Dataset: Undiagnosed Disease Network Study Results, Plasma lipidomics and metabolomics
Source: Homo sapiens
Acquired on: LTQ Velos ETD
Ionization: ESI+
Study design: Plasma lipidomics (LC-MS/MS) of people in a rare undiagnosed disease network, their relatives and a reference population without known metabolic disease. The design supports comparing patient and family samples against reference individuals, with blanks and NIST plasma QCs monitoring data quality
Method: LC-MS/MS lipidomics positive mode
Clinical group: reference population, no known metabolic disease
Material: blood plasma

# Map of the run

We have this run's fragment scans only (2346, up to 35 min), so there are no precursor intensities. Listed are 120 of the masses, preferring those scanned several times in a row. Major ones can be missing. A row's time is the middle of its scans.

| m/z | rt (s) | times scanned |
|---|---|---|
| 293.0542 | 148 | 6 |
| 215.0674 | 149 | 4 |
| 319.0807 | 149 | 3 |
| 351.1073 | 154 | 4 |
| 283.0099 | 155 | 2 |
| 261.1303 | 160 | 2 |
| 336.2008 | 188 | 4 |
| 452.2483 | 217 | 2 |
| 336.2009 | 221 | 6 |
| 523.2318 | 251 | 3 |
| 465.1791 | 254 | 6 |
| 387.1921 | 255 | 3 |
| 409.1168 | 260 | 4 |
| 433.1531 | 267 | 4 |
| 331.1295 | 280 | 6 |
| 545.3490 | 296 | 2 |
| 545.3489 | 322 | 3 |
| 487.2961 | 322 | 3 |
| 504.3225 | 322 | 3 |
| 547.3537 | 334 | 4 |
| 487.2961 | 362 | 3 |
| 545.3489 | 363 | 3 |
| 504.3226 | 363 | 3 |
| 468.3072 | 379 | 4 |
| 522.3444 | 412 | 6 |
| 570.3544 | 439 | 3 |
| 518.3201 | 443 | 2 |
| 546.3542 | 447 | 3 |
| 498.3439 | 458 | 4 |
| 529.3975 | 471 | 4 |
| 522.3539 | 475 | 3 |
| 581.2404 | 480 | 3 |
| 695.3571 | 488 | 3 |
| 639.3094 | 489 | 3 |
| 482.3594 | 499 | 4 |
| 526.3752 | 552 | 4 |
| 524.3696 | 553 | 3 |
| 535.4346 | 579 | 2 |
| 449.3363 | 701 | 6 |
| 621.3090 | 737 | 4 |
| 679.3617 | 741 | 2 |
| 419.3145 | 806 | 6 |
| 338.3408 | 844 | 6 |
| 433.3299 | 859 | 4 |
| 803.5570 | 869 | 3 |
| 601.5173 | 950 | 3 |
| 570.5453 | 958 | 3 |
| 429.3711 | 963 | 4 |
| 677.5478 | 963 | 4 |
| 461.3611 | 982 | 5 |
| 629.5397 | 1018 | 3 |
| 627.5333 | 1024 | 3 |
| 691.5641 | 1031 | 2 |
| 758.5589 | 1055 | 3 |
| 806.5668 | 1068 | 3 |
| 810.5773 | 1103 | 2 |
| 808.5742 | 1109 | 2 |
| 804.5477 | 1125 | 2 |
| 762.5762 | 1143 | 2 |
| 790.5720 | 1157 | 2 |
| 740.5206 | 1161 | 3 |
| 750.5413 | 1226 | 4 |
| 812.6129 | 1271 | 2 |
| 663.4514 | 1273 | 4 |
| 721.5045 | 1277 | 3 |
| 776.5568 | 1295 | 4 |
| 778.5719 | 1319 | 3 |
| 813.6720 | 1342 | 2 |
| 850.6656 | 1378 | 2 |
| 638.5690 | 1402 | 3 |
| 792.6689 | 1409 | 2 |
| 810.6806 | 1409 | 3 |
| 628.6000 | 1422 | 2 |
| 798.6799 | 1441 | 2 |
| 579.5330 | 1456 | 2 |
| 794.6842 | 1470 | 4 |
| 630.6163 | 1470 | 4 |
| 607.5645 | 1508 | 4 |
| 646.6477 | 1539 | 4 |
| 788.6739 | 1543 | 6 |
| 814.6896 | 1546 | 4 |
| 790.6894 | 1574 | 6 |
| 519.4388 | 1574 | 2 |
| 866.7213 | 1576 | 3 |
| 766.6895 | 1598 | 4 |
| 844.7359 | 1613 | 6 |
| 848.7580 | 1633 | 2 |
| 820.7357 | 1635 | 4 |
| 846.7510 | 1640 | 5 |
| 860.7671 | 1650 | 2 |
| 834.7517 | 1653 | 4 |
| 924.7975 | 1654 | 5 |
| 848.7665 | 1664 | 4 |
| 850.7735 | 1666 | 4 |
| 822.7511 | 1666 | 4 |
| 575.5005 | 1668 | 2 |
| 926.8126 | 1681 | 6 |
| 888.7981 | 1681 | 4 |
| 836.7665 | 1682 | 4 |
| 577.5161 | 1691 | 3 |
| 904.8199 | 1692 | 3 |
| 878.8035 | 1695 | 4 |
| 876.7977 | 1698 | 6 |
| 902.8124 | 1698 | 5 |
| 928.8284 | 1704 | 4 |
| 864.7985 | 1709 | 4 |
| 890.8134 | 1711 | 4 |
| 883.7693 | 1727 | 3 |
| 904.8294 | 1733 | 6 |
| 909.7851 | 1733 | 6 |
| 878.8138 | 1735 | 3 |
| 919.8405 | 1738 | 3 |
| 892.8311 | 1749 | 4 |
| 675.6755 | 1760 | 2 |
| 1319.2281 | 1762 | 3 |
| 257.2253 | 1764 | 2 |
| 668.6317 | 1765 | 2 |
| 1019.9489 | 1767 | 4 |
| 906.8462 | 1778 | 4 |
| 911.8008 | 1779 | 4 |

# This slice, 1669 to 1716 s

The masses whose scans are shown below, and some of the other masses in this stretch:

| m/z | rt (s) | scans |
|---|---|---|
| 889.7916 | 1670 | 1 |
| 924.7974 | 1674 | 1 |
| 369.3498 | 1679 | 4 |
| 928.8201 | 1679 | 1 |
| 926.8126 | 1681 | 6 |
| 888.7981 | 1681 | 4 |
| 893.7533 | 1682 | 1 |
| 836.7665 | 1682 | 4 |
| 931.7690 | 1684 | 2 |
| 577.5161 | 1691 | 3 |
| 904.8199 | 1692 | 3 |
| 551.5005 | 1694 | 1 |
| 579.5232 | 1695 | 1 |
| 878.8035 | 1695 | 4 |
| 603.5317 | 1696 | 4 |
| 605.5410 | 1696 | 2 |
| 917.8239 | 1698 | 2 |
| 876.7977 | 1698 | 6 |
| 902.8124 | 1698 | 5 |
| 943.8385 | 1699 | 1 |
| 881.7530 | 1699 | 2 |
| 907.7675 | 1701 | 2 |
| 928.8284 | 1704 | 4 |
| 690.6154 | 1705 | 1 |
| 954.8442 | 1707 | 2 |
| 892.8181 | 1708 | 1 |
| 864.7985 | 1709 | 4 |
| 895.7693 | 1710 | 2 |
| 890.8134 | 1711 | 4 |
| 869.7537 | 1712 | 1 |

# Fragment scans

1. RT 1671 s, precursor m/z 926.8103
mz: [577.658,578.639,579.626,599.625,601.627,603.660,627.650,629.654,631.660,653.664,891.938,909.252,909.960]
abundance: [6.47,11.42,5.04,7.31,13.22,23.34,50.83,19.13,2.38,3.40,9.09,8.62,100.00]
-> Ion formula probably C59H108NO6+. A better scan would help confirm this.

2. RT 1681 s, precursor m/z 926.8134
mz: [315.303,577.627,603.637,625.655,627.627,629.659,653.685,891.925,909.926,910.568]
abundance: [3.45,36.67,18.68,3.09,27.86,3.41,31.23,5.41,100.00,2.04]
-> Composition C59H108NO6+; not identified further. A better scan would help confirm this.

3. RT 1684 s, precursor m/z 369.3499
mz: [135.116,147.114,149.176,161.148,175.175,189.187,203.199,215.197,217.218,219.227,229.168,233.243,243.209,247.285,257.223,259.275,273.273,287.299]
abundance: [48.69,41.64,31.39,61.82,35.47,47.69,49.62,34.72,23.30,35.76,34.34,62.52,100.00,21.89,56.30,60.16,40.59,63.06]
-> Ion formula probably C27H45+. A better scan would help confirm this. Much of the strong signal is not assigned to this ion.

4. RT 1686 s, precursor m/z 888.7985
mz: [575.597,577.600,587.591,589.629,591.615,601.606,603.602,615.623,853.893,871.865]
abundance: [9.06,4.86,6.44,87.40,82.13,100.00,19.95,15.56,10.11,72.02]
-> Ion formula probably C56H106NO6+.

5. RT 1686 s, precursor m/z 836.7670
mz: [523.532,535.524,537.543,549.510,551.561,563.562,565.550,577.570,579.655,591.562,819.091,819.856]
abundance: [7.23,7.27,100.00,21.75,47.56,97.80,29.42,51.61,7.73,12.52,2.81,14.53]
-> Ion formula probably C52H102NO6+. A better scan would help confirm this.

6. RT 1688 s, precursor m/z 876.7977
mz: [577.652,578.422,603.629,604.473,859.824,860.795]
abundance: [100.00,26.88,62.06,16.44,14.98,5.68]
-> Ion formula probably C55H106NO6+. A better scan would help confirm this.

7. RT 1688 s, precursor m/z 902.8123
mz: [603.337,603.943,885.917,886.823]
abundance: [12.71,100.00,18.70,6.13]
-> Ion formula probably C57H108NO6+. Much of the strong signal is not assigned to this ion.

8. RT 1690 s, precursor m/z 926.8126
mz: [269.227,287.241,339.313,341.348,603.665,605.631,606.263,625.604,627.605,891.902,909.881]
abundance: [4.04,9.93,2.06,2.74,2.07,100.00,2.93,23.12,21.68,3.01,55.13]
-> Ion formula probably C59H108NO6+.

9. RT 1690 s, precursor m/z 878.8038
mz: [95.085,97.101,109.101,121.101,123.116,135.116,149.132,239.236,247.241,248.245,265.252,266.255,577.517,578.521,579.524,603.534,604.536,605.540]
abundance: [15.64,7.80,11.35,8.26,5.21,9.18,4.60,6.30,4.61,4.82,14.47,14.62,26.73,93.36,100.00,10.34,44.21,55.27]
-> Ion formula probably C55H106NO6+. What was isolated is the M+2 isotope of that ion.

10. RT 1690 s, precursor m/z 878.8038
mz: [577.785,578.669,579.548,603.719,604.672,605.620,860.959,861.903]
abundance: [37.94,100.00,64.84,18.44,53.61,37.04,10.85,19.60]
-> Composition C55H106NO6+; not identified further. What was isolated is the M+2 isotope of that ion.

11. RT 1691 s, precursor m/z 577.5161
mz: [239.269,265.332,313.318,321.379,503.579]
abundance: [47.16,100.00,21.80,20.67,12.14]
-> Composition C37H69O4+; not identified further. A better scan would help confirm this.

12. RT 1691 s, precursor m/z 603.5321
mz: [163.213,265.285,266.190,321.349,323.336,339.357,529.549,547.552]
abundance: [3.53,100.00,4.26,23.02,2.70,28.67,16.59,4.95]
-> Composition C39H71O4+; not identified further. A better scan would help confirm this.

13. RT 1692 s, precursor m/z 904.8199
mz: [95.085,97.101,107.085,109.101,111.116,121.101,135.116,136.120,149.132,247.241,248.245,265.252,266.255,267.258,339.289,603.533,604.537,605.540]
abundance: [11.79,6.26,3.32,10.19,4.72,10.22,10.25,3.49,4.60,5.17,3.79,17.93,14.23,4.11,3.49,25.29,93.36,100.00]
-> Ion formula probably C57H108NO6+. What was isolated is the M+2 isotope of that ion.

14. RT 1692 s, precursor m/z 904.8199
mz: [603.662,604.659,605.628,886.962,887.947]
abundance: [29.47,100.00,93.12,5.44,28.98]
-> Composition C57H108NO6+; not identified further. What was isolated is the M+2 isotope of that ion.

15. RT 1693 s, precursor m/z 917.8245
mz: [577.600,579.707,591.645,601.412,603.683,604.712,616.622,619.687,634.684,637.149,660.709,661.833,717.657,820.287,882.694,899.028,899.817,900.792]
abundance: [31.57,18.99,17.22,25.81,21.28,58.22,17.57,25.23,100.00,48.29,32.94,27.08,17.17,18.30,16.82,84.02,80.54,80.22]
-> Ion formula probably C57H109N2O6+. This ion alone may not settle the call.

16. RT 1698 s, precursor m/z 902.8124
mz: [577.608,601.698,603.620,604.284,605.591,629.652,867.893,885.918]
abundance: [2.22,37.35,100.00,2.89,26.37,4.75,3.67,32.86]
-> Composition C57H108NO6+; not identified further. A better scan would help confirm this.

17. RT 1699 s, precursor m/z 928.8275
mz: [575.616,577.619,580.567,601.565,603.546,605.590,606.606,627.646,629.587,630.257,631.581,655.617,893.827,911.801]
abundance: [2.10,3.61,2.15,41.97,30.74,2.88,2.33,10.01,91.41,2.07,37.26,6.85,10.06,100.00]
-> Ion formula probably C59H110NO6+.
Fragment ions:
  m/z 629.587 C42H77O3+
  m/z 911.801 C59H107O6+ (loss of NH3)

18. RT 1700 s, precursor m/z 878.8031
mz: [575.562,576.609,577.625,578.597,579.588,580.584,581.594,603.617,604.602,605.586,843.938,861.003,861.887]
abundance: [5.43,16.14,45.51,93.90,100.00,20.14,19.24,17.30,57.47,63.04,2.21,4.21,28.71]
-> Ion formula probably C55H106NO6+. What was isolated is the M+2 isotope of that ion.

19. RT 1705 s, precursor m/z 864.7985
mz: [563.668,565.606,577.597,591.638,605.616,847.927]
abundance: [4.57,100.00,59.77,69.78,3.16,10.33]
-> Composition C54H106NO6+; not identified further. A better scan would help confirm this.

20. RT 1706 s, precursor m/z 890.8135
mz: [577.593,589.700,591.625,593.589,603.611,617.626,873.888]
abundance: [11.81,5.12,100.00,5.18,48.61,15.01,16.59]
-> Composition C56H108NO6+; not identified further. A better scan would help confirm this.

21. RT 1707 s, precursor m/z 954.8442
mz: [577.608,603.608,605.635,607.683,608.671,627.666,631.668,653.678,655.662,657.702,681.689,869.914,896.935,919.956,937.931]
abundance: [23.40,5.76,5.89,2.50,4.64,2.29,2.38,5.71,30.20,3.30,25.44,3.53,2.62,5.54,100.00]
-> Composition C61H112NO6+; not identified further. A better scan would help confirm this. Much of the strong signal is not assigned to this ion.

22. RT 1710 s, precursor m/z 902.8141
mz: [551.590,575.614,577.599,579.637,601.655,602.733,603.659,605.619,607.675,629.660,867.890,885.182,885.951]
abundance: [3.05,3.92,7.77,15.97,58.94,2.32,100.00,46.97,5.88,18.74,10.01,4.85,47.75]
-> Composition C57H108NO6+; not identified further.

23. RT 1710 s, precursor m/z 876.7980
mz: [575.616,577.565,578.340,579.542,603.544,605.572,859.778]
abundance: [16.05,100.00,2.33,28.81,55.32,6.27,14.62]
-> Ion formula probably C55H106NO6+.

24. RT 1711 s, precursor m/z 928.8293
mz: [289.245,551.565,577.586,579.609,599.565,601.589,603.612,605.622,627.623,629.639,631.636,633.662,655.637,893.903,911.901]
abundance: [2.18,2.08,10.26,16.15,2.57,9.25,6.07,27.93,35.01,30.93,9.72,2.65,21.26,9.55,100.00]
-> Ion formula probably C59H110NO6+.

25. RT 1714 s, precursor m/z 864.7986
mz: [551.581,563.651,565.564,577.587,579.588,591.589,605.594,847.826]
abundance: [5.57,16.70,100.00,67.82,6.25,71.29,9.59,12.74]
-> Ion formula probably C54H106NO6+. A better scan would help confirm this.

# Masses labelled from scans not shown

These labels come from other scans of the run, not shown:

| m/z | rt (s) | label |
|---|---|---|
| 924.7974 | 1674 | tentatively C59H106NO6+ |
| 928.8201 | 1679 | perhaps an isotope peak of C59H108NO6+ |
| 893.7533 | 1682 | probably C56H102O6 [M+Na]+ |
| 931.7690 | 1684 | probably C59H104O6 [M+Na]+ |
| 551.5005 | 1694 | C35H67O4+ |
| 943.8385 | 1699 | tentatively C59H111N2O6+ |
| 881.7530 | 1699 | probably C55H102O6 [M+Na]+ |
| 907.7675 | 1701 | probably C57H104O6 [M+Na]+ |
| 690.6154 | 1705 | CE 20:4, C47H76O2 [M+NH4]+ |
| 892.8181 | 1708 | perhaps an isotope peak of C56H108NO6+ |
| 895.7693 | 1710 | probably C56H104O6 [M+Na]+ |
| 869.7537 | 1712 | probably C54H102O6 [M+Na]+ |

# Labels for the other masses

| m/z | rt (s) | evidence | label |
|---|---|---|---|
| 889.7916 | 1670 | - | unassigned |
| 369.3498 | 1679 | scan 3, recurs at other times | tentatively C27H45+ (the spectrum may be mixed) (perhaps background, or a peak's tail) |
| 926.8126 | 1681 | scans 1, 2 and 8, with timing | probably [M+NH4]+ of the molecule that gives 931.7690 (C59H104O6) |
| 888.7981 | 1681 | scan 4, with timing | probably [M+NH4]+ of the molecule that gives 893.7533 (C56H102O6) |
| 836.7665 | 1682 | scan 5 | tentatively C52H102NO6+ |
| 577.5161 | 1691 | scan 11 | probably C37H69O4+ |
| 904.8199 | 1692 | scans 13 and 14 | perhaps an isotope peak of C57H108NO6+ |
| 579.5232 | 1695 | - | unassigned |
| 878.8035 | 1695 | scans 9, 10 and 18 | perhaps an isotope peak of C55H106NO6+ |
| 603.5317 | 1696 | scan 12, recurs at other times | probably C39H71O4+ (perhaps background, or a peak's tail) |
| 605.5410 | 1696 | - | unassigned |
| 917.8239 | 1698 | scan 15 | tentatively C57H109N2O6+ |
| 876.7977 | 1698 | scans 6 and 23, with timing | probably [M+NH4]+ of the molecule that gives 881.7530 (C55H102O6) |
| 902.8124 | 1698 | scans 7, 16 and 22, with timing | probably [M+NH4]+ of the molecule that gives 907.7675 (C57H104O6) |
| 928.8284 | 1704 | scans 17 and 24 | tentatively C59H110NO6+ |
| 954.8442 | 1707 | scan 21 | probably C61H112NO6+ (the spectrum may be mixed) |
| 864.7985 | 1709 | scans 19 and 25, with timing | probably [M+NH4]+ of the molecule that gives 869.7537 (C54H102O6) |
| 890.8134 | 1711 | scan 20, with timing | probably [M+NH4]+ of the molecule that gives 895.7693 (C56H104O6) |

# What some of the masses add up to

- At 1682 s, 2 masses probably come from one molecule, C56H102O6: 893.7533 [M+Na]+ and 888.7981 [M+NH4]+.
- At 1684 s, 2 masses probably come from one molecule, C59H104O6: 931.7690 [M+Na]+ and 926.8126 [M+NH4]+.
- At 1699 s, 2 masses probably come from one molecule, C55H102O6: 881.7530 [M+Na]+ and 876.7977 [M+NH4]+.
- At 1701 s, 2 masses probably come from one molecule, C57H104O6: 907.7675 [M+Na]+ and 902.8124 [M+NH4]+.
- At 1710 s, 2 masses probably come from one molecule, C56H104O6: 895.7693 [M+Na]+ and 890.8134 [M+NH4]+.
- At 1712 s, 2 masses probably come from one molecule, C54H102O6: 869.7537 [M+Na]+ and 864.7985 [M+NH4]+.